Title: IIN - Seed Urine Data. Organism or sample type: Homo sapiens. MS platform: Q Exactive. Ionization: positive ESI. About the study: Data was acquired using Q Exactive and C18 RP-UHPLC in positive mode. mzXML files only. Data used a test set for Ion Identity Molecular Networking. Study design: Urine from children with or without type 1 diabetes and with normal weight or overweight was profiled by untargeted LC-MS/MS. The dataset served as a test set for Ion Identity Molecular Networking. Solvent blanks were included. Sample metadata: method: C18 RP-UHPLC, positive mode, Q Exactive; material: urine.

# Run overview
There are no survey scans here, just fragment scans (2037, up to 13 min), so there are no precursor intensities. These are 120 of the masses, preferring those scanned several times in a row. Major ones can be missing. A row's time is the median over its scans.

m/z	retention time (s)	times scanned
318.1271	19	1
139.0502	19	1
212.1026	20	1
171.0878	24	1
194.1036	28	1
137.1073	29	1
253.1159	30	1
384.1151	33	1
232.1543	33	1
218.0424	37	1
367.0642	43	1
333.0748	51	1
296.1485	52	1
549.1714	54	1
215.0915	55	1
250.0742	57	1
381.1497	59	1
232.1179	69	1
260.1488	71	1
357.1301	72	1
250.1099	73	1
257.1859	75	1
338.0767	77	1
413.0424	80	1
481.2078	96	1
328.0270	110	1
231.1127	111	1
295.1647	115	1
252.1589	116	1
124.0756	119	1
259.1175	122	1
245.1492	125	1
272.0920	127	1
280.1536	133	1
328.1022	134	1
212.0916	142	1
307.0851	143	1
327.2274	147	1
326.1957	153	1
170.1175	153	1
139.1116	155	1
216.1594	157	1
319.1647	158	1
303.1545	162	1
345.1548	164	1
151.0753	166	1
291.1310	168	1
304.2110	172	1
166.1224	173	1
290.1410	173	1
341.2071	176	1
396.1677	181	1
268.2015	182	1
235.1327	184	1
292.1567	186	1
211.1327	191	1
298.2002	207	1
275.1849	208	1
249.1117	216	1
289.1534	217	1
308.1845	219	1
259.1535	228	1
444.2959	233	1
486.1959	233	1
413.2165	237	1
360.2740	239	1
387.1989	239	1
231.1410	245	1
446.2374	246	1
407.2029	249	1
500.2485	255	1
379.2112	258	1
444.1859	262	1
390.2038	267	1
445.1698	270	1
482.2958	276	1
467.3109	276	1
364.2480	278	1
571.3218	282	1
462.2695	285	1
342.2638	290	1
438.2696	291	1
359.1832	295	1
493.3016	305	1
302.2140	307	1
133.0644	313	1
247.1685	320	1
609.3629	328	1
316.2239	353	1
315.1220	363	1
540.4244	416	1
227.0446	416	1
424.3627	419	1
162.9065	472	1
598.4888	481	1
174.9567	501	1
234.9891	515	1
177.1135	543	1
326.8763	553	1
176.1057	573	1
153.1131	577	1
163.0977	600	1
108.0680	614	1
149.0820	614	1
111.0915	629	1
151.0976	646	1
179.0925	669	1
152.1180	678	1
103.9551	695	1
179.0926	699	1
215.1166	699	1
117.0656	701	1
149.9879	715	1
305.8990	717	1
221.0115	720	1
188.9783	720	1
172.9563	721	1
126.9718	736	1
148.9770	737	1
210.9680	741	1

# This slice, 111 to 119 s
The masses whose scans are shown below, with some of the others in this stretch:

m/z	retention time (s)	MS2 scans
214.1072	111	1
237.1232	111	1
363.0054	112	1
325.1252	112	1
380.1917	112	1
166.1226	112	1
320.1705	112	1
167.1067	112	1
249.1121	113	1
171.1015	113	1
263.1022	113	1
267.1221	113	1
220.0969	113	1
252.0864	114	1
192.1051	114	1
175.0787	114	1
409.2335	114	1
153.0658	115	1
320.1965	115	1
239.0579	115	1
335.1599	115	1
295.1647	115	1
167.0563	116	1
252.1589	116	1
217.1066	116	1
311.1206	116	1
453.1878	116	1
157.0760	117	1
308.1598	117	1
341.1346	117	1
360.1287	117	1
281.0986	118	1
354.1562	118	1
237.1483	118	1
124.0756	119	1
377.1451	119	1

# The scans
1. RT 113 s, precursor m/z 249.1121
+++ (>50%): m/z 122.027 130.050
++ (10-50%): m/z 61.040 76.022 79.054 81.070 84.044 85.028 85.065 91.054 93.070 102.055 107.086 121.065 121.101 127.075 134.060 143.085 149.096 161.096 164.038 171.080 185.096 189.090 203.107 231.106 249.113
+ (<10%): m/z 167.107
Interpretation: Best ion formula, uncertain: C14H17O4+. This ion alone may not settle the call.

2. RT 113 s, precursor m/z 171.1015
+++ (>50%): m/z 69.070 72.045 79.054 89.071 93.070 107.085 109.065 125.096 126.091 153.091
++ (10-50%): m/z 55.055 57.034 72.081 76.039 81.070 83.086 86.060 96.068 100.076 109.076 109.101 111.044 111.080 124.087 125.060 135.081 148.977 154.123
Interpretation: The ion is C9H15O3+.
Peak formulas, by exact mass: 55.055 C4H7+; 57.034 C3H5O+; 69.070 C5H9+; 79.054 C6H7+ loss of C3H8O3; 81.070 C6H9+ loss of C3H6O3; 83.086 C6H11+ loss of C3H4O3; 93.070 C7H9+ loss of C2H6O3; 107.085 C8H11+ loss of CH2O2 + H2O; 109.065 C7H9O+ loss of C2H6O2; 109.101 C8H13+ loss of CH2O3; 111.044 C6H7O2+ loss of C3H8O; 111.080 C7H11O+ loss of C2H4O2; 125.060 C7H9O2+ loss of C2H6O; 125.096 C8H13O+ loss of CH2O2; 135.081 C9H11O+ loss of 2 H2O; 153.091 C9H13O2+ loss of H2O

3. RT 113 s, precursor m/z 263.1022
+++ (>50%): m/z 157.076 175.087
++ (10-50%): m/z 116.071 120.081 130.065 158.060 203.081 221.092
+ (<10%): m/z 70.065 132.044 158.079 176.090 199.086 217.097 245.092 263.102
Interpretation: The ion is C13H15N2O4+. Likely class: Indoles and derivatives.
Peak formulas, by exact mass: 116.071 C5H10NO2+; 120.081 C8H10N+; 130.065 C9H8N+; 157.076 C10H9N2+; 158.060 C10H8NO+; 175.087 C10H11N2O+ loss of C3H4O3; 203.081 C11H11N2O2+ loss of C2H4O2; 217.097 C12H13N2O2+ loss of CH2O2; 221.092 C11H13N2O3+ loss of C2H2O; 245.092 C13H13N2O3+ loss of H2O; 263.102 C13H15N2O4+ (precursor)

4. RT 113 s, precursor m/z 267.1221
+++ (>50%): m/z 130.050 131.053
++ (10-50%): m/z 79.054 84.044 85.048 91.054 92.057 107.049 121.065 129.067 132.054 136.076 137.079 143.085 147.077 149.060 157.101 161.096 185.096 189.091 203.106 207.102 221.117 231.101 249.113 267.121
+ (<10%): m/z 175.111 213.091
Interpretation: Best ion formula, uncertain: C14H19O5+.
Peak formulas, by exact mass: 79.054 C6H7+; 91.054 C7H7+; 107.049 C7H7O+; 121.065 C8H9O+; 143.085 C11H11+; 149.060 C9H9O2+; 157.101 C12H13+; 161.096 C11H13O+; 175.111 C12H15O+ loss of C2H4O4; 185.096 C13H13O+; 189.091 C12H13O2+ loss of C2H6O3; 203.106 C13H15O2+ loss of CH2O2 + H2O; 207.102 C12H15O3+ loss of C2H4O2; 213.091 C14H13O2+ loss of 3 H2O; 221.117 C13H17O3+ loss of CH2O2; 231.101 C14H15O3+ loss of 2 H2O; 249.113 C14H17O4+ loss of H2O; 267.121 C14H19O5+ (precursor)

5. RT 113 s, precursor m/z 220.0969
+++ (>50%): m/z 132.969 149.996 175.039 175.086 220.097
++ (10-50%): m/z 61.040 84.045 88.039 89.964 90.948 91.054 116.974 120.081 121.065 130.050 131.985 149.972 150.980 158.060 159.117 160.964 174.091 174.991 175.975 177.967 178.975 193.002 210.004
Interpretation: Best ion formula, uncertain: C12H14NO3+. This scan alone may not settle the call. Some main peaks are unassigned, so the spectrum may be mixed.

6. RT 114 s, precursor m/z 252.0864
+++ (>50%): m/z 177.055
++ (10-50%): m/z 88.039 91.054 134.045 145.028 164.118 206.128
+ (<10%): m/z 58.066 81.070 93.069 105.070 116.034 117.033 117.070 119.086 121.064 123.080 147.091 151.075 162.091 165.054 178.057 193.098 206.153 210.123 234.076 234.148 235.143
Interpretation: Likely formula C12H13NO5 ([M+H]+, ion C12H14NO5+).
Structure candidates for C12H13NO5 [M+H]+, most likely first: N-feruloylglycine, COc1cc(C=CC(=O)NCC(=O)O)ccc1O 0.27; COc1cc(C=CC(=O)O)ccc1OC(=O)CN (in silico) 0.03; not listed 0.70
Peak formulas, by exact mass: 58.066 C3H8N+; 81.070 C6H9+; 88.039 C3H6NO2+; 91.054 C7H7+; 105.070 C8H9+; 116.034 C4H6NO3+; 117.070 C9H9+; 119.086 C9H11+; 121.064 C8H9O+; 123.080 C8H11O+; 134.045 C4H8NO4+; 145.028 C9H5O2+; 151.075 C9H11O2+; 162.091 C10H12NO+ loss of C2H2O4; 177.055 C10H9O3+ loss of C2H5NO2

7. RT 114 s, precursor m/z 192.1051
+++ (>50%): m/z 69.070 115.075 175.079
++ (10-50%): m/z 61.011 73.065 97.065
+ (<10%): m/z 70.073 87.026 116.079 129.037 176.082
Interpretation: The ion is C8H18NO2S+.
Peak formulas, by exact mass: 61.011 C2H5S+; 69.070 C5H9+; 73.065 C4H9O+; 87.026 C4H7S+; 97.065 C6H9O+; 115.075 C6H11O2+ loss of C2H7NS; 175.079 C8H15O2S+ loss of NH3

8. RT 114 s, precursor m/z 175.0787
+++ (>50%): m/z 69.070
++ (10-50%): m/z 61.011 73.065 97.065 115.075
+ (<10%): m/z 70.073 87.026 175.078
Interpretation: The ion is C8H15O2S+.
Peak formulas, by exact mass: 61.011 C2H5S+; 69.070 C5H9+; 73.065 C4H9O+; 87.026 C4H7S+ loss of C4H8O2; 97.065 C6H9O+ loss of C2H6OS; 115.075 C6H11O2+ loss of C2H4S; 175.078 C8H15O2S+ (precursor)

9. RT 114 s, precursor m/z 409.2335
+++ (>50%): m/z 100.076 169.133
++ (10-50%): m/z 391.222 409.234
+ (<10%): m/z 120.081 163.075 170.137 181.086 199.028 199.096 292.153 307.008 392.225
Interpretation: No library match. Ranked ion formulas (unconfirmed): C21H33N2O6+ 0.73. The first would be C21H32N2O6 as [M+H]+. Assuming C21H33N2O6+: fragment formulas: 391.222 C21H31N2O5+, 181.086 C10H13O3+, 169.133 C9H17N2O+, 163.075 C10H11O2+, 100.076 C5H10NO+. Losses from the precursor: H2O to 391.222.

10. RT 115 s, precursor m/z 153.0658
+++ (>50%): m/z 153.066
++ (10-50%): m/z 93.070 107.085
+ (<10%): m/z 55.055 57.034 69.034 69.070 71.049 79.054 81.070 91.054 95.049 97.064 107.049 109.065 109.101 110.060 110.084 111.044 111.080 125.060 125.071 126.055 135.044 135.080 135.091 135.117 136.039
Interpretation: The ion is C7H9N2O2+.

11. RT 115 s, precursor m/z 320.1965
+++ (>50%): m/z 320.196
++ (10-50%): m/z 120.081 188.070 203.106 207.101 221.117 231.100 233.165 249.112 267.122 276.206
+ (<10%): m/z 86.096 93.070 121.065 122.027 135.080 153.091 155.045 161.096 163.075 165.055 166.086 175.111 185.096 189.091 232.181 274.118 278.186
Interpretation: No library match. Formula: undetermined. Losses from the precursor: C2H2O to 278.186, CO2 to 276.206. By mass alone: 155.045 C6H7N2O3+, 121.065 C8H9O+, 120.081 C8H10N+, 93.070 C7H9+, 86.096 C5H12N+. Commonly read as 120.081 (phenylalanine immonium), 86.096 (leucine or isoleucine immonium), though other structures fit.

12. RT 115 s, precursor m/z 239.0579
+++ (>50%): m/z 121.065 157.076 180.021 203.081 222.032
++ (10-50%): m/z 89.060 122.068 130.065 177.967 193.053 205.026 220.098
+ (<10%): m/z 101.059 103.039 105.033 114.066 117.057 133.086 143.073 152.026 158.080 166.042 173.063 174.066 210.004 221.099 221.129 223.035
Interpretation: Likely formula C11H11ClN2O2 ([M+H]+, ion C11H12ClN2O2+).
Peak formulas, by exact mass: 105.033 C7H5O+; 121.065 C8H9O+; 130.065 C9H8N+; 152.026 C8H7ClN+ loss of C3H5NO2; 157.076 C10H9N2+ loss of CH3ClO2; 180.021 C9H7ClNO+ loss of C2H5NO; 193.053 C10H10ClN2+ loss of CH2O2; 203.081 C11H11N2O2+ loss of HCl; 222.032 C11H9ClNO2+ loss of NH3

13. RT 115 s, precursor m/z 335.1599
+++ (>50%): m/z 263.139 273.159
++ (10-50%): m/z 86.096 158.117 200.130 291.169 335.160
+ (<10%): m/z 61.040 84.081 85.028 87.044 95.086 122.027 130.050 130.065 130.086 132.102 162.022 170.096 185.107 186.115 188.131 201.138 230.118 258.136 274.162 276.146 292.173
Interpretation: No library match. Ranked ion formulas (unconfirmed): C17H23N2O5+ 0.59. Assuming C17H23N2O5+: assigned ions: 291.169 C16H23N2O3+, 273.159 C16H21N2O2+, 263.139 C14H19N2O3+, 230.118 C14H16NO2+, 185.107 C12H13N2+, 158.117 C8H16NO2+, 132.102 C6H14NO2+, 130.065 C9H8N+, 130.050 C5H8NO3+, 95.086 C7H11+, 87.044 C4H7O2+, 86.096 C5H12N+, 85.028 C4H5O2+, 84.081 C5H10N+. Losses from the precursor: CO2 to 291.169.

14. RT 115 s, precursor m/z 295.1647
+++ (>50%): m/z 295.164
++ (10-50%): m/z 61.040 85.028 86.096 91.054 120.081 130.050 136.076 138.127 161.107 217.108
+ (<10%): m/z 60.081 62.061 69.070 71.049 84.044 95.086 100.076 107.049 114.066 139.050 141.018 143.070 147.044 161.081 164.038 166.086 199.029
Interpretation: Best ion formula, uncertain: C15H23N2O4+.
Peak formulas, by exact mass: 60.081 C3H10N+; 62.061 C2H8NO+; 69.070 C5H9+; 71.049 C4H7O+; 84.044 C4H6NO+; 85.028 C4H5O2+; 86.096 C5H12N+; 91.054 C7H7+; 95.086 C7H11+; 100.076 C5H10NO+; 107.049 C7H7O+; 120.081 C8H10N+; 130.050 C5H8NO3+; 136.076 C8H10NO+; 138.127 C9H16N+; 139.050 C6H7N2O2+; 141.018 C6H5O4+; 143.070 C7H11O3+; 147.044 C9H7O2+; 161.081 C7H13O4+; 161.107 C10H13N2+; 166.086 C9H12NO2+; 295.164 C15H23N2O4+ (precursor)

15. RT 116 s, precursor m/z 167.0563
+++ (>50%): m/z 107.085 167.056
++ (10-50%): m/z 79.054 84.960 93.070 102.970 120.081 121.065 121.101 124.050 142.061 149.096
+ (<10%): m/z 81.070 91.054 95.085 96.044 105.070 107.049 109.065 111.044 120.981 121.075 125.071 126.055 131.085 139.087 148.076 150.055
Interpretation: Likely formula C6H6N4O2 ([M+H]+, ion C6H7N4O2+). Some main peaks are unassigned, so the spectrum may be mixed.

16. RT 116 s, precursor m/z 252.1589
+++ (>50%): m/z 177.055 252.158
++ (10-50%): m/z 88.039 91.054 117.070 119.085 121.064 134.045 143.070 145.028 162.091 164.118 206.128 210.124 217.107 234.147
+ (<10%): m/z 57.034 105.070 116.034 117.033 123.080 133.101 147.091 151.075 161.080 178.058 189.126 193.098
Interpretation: Best ion formula, uncertain: C14H22NO3+. This ion alone may not settle the call.

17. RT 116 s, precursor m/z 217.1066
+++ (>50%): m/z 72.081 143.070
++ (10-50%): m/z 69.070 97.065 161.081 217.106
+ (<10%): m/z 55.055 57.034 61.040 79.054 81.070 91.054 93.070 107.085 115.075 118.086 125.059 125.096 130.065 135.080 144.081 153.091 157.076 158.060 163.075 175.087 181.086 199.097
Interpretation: Best ion formula, uncertain: C10H17O5+.
Peak formulas, by exact mass: 55.055 C4H7+; 57.034 C3H5O+; 69.070 C5H9+; 79.054 C6H7+; 93.070 C7H9+; 97.065 C6H9O+; 125.059 C7H9O2+ loss of C3H8O3; 135.080 C9H11O+; 143.070 C7H11O3+ loss of C3H6O2; 153.091 C9H13O2+ loss of CH2O2 + H2O; 161.081 C7H13O4+ loss of C3H4O; 181.086 C10H13O3+ loss of 2 H2O; 199.097 C10H15O4+ loss of H2O; 217.106 C10H17O5+ (precursor)

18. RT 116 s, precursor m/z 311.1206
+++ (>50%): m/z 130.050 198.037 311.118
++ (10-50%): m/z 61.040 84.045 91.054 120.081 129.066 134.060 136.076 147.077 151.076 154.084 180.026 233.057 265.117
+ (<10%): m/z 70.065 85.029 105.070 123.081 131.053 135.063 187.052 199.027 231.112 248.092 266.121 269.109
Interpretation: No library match. Formula: undetermined. By mass alone: 147.077 C5H11N2O3+, 136.076 C8H10NO+, 130.050 C5H8NO3+, 129.066 C5H9N2O2+, 120.081 C8H10N+, 91.054 C7H7+, 84.045 C4H6NO+. Commonly read as 136.076 (tyrosine immonium), 120.081 (phenylalanine immonium), 84.045 (glutamate or glutamine fragment), though other structures fit.

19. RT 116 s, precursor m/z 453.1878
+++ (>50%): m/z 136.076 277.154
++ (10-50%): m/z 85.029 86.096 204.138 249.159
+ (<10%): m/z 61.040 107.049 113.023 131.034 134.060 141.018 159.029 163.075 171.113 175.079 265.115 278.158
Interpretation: Likely formula C21H28N2O9 ([M+H]+, ion C21H29N2O9+).
Structure candidates for C21H28N2O9 [M+H]+, most likely first: CC(C)CC1NC(=O)C(Cc2ccc(OC3OC(C(=O)O)C(O)C(O)C3O)cc2)NC1=O (in silico) 0.16; CCC(C)C1NC(=O)C(Cc2ccc(OC3OC(C(=O)O)C(O)C(O)C3O)cc2)NC1=O (in silico) 0.05; not listed 0.79
Peak formulas, by exact mass: 85.029 C4H5O2+; 86.096 C5H12N+; 107.049 C7H7O+; 113.023 C5H5O3+; 131.034 C5H7O4+; 134.060 C8H8NO+; 136.076 C8H10NO+; 141.018 C6H5O4+; 163.075 C10H11O2+; 171.113 C8H15N2O2+; 204.138 C13H18NO+; 249.159 C14H21N2O2+; 277.154 C15H21N2O3+

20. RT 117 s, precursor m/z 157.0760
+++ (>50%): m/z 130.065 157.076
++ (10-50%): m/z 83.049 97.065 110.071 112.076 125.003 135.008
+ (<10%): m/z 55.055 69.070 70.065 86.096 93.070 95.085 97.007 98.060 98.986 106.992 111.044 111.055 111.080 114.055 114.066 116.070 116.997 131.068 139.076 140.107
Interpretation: Likely formula C10H8N2 ([M+H]+, ion C10H9N2+).
Peak formulas, by exact mass: 130.065 C9H8N+ loss of HCN; 157.076 C10H9N2+ (precursor)

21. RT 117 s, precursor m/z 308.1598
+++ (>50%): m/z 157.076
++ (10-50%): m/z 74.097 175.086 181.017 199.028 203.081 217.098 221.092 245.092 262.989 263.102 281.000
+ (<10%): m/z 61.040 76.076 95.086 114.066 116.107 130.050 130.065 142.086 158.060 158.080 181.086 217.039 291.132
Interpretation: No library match. Ranked ion formulas (unconfirmed): C15H22N3O4+ 0.71. The first would be C15H21N3O4 as [M+H]+. Assuming C15H22N3O4+: fragments: 263.102 C13H15N2O4+, 245.092 C13H13N2O3+, 221.092 C11H13N2O3+, 217.098 C12H13N2O2+, 203.081 C11H11N2O2+, 175.086 C10H11N2O+, 158.060 C10H8NO+, 157.076 C10H9N2+, 130.065 C9H8N+, 116.107 C6H14NO+, 114.066 C4H8N3O+, 74.097 C4H12N+. Losses from the precursor: C2H7N to 263.102, C3H9NO2 to 217.098.

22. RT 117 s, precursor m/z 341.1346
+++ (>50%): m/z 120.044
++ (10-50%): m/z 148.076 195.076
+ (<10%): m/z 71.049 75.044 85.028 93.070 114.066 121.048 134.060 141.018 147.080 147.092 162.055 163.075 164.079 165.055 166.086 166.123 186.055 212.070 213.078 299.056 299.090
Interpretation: Best ion formula, uncertain: C15H21N2O7+.
Structure candidates for C15H20N2O7 [M+H]+, most likely first: CC1OC(Nc2ccccc2C(=O)NCC(=O)O)C(O)C(O)C1O (in silico) 0.15; not listed 0.85
Peak formulas, by exact mass: 75.044 C3H7O2+; 85.028 C4H5O2+; 120.044 C7H6NO+; 148.076 C9H10NO+; 163.075 C10H11O2+; 166.123 C10H16NO+; 195.076 C9H11N2O3+

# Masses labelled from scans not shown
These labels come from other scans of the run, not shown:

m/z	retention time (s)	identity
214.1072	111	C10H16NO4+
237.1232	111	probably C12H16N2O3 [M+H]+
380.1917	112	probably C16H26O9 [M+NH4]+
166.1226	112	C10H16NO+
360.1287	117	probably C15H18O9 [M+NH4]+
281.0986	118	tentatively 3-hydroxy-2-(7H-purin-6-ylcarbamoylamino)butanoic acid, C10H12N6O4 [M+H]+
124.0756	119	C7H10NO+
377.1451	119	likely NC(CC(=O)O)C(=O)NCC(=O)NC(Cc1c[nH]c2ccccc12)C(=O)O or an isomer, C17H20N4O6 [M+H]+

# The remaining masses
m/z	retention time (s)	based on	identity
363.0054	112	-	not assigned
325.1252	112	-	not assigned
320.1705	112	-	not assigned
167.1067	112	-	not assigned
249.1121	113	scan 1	tentatively C14H17O4+
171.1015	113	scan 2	C9H15O3+
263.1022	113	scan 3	C13H15N2O4+
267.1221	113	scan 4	tentatively C14H19O5+
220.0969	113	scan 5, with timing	probably [M+H-NH3]+ of the molecule that gives 237.1232 (C12H16N2O3)
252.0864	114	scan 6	probably C12H13NO5 [M+H]+
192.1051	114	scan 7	C8H18NO2S+
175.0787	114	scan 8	C8H15O2S+
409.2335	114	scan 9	not assigned
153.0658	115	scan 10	probably C7H9N2O2+
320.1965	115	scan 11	not assigned
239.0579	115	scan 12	probably C11H11ClN2O2 [M+H]+
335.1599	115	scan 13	not assigned
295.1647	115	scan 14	tentatively C15H23N2O4+
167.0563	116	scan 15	probably C6H6N4O2 [M+H]+ (the spectrum may be mixed)
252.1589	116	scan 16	tentatively C14H22NO3+
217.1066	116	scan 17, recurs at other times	tentatively C10H17O5+ (perhaps background, or a peak's tail)
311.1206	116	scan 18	not assigned
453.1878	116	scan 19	probably C21H28N2O9 [M+H]+
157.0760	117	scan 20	probably C10H8N2 [M+H]+
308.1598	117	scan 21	not assigned
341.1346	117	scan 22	tentatively C15H21N2O7+
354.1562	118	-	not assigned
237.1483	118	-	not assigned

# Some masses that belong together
- At 111 s, 2 masses probably come from one molecule, C12H16N2O3: 237.1232 [M+H]+ and 220.0969 [M+H-NH3]+.